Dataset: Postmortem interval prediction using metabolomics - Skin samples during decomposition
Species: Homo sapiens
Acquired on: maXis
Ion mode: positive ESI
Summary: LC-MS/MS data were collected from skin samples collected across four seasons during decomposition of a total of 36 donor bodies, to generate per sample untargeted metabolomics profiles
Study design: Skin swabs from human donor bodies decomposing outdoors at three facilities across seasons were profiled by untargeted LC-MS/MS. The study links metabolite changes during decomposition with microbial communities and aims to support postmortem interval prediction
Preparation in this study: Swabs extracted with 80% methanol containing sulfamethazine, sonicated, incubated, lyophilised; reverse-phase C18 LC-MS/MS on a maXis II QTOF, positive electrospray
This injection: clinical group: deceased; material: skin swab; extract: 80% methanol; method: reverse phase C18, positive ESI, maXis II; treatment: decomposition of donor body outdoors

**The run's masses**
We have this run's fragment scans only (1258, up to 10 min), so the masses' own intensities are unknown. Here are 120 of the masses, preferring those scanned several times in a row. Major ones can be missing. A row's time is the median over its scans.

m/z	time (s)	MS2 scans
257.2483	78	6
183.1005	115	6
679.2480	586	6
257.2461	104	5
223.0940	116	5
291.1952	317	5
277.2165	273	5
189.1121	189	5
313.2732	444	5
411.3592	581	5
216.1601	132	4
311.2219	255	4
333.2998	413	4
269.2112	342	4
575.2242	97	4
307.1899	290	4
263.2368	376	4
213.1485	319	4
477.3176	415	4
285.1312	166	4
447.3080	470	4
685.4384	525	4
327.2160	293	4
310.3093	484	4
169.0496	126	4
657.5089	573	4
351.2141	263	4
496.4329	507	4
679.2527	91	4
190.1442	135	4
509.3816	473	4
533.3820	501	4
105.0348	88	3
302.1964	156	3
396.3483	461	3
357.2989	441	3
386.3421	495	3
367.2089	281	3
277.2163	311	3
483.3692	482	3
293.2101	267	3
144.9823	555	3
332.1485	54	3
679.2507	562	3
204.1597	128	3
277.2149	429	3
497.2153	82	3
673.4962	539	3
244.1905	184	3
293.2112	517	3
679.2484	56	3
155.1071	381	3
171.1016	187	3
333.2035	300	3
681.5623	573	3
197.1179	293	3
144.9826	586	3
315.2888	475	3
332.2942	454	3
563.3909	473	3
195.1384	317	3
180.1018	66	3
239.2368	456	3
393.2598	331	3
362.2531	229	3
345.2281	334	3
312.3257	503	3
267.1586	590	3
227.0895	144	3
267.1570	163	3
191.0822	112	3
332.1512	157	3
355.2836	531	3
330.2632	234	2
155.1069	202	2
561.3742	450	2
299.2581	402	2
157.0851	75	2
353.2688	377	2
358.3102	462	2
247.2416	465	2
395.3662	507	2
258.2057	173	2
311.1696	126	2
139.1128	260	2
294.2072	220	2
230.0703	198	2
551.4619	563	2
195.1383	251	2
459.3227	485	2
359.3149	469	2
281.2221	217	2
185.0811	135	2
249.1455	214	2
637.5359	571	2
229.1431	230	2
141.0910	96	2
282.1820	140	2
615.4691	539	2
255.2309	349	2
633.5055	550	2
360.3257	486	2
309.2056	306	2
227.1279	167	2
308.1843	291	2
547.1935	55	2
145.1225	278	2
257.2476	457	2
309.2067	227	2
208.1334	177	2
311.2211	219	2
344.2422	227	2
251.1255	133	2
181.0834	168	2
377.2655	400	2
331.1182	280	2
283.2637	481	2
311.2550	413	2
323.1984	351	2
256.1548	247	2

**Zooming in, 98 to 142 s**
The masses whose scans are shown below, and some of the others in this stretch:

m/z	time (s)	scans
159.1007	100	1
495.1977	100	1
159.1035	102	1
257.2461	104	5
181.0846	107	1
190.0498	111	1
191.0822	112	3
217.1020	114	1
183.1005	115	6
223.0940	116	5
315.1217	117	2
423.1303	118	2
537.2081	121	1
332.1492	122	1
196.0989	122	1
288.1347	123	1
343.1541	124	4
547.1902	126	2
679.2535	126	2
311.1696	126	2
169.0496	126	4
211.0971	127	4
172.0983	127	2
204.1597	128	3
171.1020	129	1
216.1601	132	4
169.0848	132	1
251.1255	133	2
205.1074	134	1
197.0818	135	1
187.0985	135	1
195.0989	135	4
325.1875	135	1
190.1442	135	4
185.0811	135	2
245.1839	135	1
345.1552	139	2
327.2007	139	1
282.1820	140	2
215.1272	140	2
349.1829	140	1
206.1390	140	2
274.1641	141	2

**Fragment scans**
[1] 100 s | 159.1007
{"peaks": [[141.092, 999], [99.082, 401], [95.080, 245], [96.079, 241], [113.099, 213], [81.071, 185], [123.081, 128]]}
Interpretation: Likely formula C8H14O3 ([M+H]+, ion C8H15O3+).
Annotated peaks:
  81.071 = C6H9+
  99.082 = C6H11O+
  123.081 = C8H11O+
  141.092 = C8H13O2+
Candidates for C8H14O3 [M+H]+, with the chance of each:
  5-Oxooctanoic acid, CCCC(=O)CCCC(=O)O 12%
  3-hydroxy-4,5,6-trimethyloxan-2-one, CC1OC(=O)C(O)C(C)C1C 4%
  Mollisilactone, CC(C)CC1CC(O)C(=O)O1 3%
  not listed 81%

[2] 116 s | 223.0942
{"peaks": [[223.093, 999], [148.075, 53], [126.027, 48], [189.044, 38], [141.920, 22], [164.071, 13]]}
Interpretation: Ion formula probably C10H16NaO4+. A better scan would help confirm this.
Candidates for C10H16O4 [M+Na]+, with the chance of each:
  dipropyl (Z)-but-2-enedioate, CCCOC(=O)C=CC(=O)OCCC 11%
  not listed 89%

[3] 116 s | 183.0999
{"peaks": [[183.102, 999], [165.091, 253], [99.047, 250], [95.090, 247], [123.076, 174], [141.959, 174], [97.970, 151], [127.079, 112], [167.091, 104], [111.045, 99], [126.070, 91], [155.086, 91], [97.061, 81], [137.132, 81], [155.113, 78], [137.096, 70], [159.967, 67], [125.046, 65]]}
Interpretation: The ion is C10H15O3+. A better scan would help confirm this.

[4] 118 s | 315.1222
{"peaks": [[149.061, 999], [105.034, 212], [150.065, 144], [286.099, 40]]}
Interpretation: Likely Diethylene glycol dibenzoate, O=C(OCCOCCOC(=O)c1ccccc1)c1ccccc1 (C18H18O5, [M+H]+). A better scan would help confirm this.
Annotated peaks:
  105.034 = C7H5O+ benzoyl
  149.061 = C9H9O2+ (*CCOC(=O)c1ccccc1)
Candidates for C18H18O5 [M+H]+, with the chance of each:
  Diethylene glycol dibenzoate, O=C(OCCOCCOC(=O)c1ccccc1)c1ccccc1 86%
  not listed 14%

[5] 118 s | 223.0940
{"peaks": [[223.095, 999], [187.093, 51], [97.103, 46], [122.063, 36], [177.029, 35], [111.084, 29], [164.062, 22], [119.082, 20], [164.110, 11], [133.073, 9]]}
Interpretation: Ion formula probably C10H16NaO4+. A better scan would help confirm this.

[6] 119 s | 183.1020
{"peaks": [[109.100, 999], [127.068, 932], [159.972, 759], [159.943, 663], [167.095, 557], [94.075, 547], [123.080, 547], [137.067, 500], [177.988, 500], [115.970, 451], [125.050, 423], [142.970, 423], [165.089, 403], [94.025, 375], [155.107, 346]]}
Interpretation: The ion is C10H15O3+. A better scan would help confirm this.

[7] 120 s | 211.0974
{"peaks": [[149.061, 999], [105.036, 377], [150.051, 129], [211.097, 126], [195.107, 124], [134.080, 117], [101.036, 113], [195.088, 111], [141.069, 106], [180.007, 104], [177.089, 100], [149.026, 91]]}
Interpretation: The ion is C11H15O4+. A better scan would help confirm this.

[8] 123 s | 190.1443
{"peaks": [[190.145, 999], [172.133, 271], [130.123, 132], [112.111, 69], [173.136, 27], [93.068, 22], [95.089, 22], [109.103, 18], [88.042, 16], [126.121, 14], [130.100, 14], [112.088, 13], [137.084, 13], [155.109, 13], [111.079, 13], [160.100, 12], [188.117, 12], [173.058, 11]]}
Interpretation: Likely formula C9H19NO3 ([M+H]+, ion C9H20NO3+).
Annotated peaks:
  93.068 = C7H9+
  109.103 = C8H13+
  111.079 = C7H11O+
  112.111 = C7H14N+
  130.123 = C7H16NO+
  172.133 = C9H18NO2+
  190.145 = C9H20NO3+ precursor
Candidates for C9H19NO3 [M+H]+, with the chance of each:
  CCCCCC(O)C(N)CC(=O)O (in silico) 12%
  not listed 88%

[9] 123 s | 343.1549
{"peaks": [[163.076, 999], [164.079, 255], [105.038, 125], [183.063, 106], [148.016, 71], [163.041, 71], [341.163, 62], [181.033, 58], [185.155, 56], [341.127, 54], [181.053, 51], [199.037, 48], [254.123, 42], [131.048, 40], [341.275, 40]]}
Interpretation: Tentatively Di(propylene glycol) dibenzoate, CC(COCC(C)OC(=O)c1ccccc1)OC(=O)c1ccccc1 (C20H22O5, [M+H]+). A better scan would help confirm this.
Annotated peaks:
  131.048 = C9H7O+
  163.041 = C9H7O3+
  163.076 = C10H11O2+
Candidates for C20H22O5 [M+H]+, with the chance of each:
  Di(propylene glycol) dibenzoate, CC(COCC(C)OC(=O)c1ccccc1)OC(=O)c1ccccc1 64%
  2-(2-benzoyloxypropoxy)propyl benzoate, CC(COC(=O)c1ccccc1)OCC(C)OC(=O)c1ccccc1 7%
  3-(3-benzoyloxypropoxy)propyl benzoate, O=C(OCCCOCCCOC(=O)c1ccccc1)c1ccccc1 4%
  not listed 25%

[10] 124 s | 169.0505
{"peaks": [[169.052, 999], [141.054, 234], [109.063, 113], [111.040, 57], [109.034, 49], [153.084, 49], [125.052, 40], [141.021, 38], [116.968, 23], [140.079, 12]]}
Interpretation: Neutral losses: C2H4 to 141.021. Tentative formulas, best first: C8H9O4+ 0.25.

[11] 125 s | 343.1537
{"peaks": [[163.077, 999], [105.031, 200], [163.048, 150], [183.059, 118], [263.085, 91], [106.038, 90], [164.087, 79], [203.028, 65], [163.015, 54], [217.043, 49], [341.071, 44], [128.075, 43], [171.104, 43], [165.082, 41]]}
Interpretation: Tentatively Di(propylene glycol) dibenzoate, CC(COCC(C)OC(=O)c1ccccc1)OC(=O)c1ccccc1 or a related isomer (C20H22O5, [M+H]+). A better scan would help confirm this.
Annotated peaks:
  163.077 = C10H11O2+
  171.104 = C9H15O3+
Candidates for C20H22O5 [M+H]+, with the chance of each:
  Di(propylene glycol) dibenzoate, CC(COCC(C)OC(=O)c1ccccc1)OC(=O)c1ccccc1 35%
  2-(2-benzoyloxypropoxy)propyl benzoate, CC(COC(=O)c1ccccc1)OCC(C)OC(=O)c1ccccc1 7%
  3-(3-benzoyloxypropoxy)propyl benzoate, O=C(OCCCOCCCOC(=O)c1ccccc1)c1ccccc1 6%
  not listed 52%

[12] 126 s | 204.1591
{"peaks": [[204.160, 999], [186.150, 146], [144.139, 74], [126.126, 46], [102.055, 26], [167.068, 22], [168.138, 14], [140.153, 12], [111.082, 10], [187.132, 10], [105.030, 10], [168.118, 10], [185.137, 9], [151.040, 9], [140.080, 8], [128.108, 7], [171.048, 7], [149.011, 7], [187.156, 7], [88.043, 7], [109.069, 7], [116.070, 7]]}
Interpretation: Likely formula C10H21NO3 ([M+H]+, ion C10H22NO3+). Class: Carboxylic acids and derivatives.
Annotated peaks:
  102.055 = C4H8NO2+
  111.082 = C7H11O+
  116.070 = C5H10NO2+
  128.108 = C7H14NO+
  144.139 = C8H18NO+
  168.138 = C10H18NO+
  186.150 = C10H20NO2+
  187.132 = C10H19O3+
  204.160 = C10H22NO3+ precursor

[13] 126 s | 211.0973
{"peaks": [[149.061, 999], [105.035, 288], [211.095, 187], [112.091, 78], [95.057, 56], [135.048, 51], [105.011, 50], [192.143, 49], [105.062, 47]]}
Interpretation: Likely 2-(2-Hydroxyethoxy)ethyl benzoate, O=C(OCCOCCO)c1ccccc1 (C11H14O4, [M+H]+). Class: Benzene and substituted derivatives. A better scan would help confirm this.
Annotated peaks:
  105.035 = C7H5O+ benzoyl
  149.061 = C9H9O2+ (*CCOC(=O)c1ccccc1)
  211.095 = C11H15O4+ precursor
Candidates for C11H14O4 [M+H]+, with the chance of each:
  2-(2-Hydroxyethoxy)ethyl benzoate, O=C(OCCOCCO)c1ccccc1 76%
  not listed 24%

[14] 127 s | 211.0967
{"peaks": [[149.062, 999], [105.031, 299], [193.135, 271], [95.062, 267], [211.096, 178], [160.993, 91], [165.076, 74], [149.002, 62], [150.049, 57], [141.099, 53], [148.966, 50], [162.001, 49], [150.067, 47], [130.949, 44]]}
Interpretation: The ion is C11H15O4+. A better scan would help confirm this. Some main peaks are unassigned, so the spectrum may be mixed.

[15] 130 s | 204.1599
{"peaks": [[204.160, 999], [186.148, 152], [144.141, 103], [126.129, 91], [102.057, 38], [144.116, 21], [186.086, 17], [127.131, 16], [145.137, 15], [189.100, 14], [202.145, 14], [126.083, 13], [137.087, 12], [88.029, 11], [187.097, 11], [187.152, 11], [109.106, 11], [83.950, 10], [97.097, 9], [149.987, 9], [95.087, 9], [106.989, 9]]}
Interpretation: Tentatively CCCCCCNC(C(=O)O)C(C)O or a related isomer (C10H21NO3, [M+H]+). Class: Carboxylic acids and derivatives. A better scan would help confirm this.
Annotated peaks:
  95.087 = C7H11+
  102.057 = C4H8NO2+
  126.129 = C8H16N+
  186.148 = C10H20NO2+
  204.160 = C10H22NO3+ precursor
Candidates for C10H21NO3 [M+H]+, with the chance of each:
  CCCCCCNC(C(=O)O)C(C)O 35%
  not listed 65%

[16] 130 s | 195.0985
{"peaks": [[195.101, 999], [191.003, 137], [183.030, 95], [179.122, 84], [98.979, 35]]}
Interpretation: Ion formula probably C9H16NaO3+. This ion alone may not settle the call.

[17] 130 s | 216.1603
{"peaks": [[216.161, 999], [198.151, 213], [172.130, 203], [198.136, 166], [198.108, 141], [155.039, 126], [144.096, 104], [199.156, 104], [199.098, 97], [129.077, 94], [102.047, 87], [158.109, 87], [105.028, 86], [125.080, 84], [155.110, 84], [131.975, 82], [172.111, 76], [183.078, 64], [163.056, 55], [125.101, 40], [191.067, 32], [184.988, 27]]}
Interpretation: The ion is C11H22NO3+. A better scan would help confirm this.

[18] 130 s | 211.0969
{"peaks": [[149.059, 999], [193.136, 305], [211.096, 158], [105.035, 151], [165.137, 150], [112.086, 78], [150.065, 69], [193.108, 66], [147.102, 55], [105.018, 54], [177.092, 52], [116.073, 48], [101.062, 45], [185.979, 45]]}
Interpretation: Tentatively 2-(2-Hydroxyethoxy)ethyl benzoate, O=C(OCCOCCO)c1ccccc1 (C11H14O4, [M+H]+). Class: Benzene and substituted derivatives. A better scan would help confirm this.
Annotated peaks:
  105.018 = C3H5O4+
  105.035 = C7H5O+
  149.059 = C9H9O2+
  211.096 = C11H15O4+ precursor
Candidates for C11H14O4 [M+H]+, with the chance of each:
  2-(2-Hydroxyethoxy)ethyl benzoate, O=C(OCCOCCO)c1ccccc1 53%
  not listed 47%

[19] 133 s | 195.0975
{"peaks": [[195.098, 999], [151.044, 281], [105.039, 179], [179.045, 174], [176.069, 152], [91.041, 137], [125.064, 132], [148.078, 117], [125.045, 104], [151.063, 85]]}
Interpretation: Ion formula probably C9H16NaO3+. A better scan would help confirm this.

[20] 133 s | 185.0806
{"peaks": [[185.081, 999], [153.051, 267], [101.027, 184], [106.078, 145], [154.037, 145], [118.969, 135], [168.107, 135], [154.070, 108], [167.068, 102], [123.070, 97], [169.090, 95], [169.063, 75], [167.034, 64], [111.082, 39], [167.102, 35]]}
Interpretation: The ion is C9H13O4+. A better scan would help confirm this.

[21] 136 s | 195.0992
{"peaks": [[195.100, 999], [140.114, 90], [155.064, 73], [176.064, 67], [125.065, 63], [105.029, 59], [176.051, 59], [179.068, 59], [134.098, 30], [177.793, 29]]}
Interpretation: Ion formula probably C11H15O3+. A better scan would help confirm this.

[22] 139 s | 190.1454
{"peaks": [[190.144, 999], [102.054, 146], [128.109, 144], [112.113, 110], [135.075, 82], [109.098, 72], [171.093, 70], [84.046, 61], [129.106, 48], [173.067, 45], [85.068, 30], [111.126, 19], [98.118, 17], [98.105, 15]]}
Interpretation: Ion formula probably C9H20NO3+. A better scan would help confirm this.

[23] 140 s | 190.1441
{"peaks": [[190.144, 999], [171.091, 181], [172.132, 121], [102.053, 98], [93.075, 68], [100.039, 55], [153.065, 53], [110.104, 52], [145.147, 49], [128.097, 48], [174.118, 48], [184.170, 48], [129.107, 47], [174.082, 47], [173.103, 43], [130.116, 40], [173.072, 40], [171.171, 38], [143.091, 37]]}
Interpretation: Ion formula probably C9H20NO3+. A better scan would help confirm this.

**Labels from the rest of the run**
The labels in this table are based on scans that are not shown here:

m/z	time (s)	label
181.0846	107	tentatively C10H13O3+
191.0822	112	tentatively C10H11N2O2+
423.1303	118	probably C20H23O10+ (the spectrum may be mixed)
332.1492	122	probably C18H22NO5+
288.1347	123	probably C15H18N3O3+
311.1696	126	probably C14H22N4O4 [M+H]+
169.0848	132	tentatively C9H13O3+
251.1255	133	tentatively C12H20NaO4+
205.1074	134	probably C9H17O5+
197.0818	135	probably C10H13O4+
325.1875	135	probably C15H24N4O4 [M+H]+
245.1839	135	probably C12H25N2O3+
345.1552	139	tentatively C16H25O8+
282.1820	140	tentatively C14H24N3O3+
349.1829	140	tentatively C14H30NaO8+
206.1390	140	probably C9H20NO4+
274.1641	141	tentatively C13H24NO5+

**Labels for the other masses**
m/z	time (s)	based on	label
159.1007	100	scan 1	probably C8H14O3 [M+H]+
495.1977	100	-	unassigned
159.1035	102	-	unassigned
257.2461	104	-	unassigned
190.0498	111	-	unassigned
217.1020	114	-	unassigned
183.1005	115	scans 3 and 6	probably C10H15O3+
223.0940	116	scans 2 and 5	tentatively C10H16NaO4+
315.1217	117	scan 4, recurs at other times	likely Diethylene glycol dibenzoate, C18H18O5 [M+H]+, usually a lab contaminant (perhaps background, or a peak's tail)
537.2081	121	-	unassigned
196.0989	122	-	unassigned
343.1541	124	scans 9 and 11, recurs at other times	tentatively Di(propylene glycol) dibenzoate, C20H22O5 [M+H]+, usually a lab contaminant (perhaps background, or a peak's tail)
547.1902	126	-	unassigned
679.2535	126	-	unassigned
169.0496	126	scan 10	unassigned
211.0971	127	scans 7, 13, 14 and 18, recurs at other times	likely 2-(2-Hydroxyethoxy)ethyl benzoate, C11H14O4 [M+H]+, usually a lab contaminant (perhaps background, or a peak's tail)
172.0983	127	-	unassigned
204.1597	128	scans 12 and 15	tentatively CCCCCCNC(C(=O)O)C(C)O or an isomer, C10H21NO3 [M+H]+
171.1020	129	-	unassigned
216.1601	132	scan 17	probably C11H22NO3+
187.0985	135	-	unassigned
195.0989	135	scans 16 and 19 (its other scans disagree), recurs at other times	tentatively C9H16NaO3+ (perhaps background, or a peak's tail)
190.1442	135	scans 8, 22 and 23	probably C9H19NO3 [M+H]+
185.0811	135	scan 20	probably C9H13O4+
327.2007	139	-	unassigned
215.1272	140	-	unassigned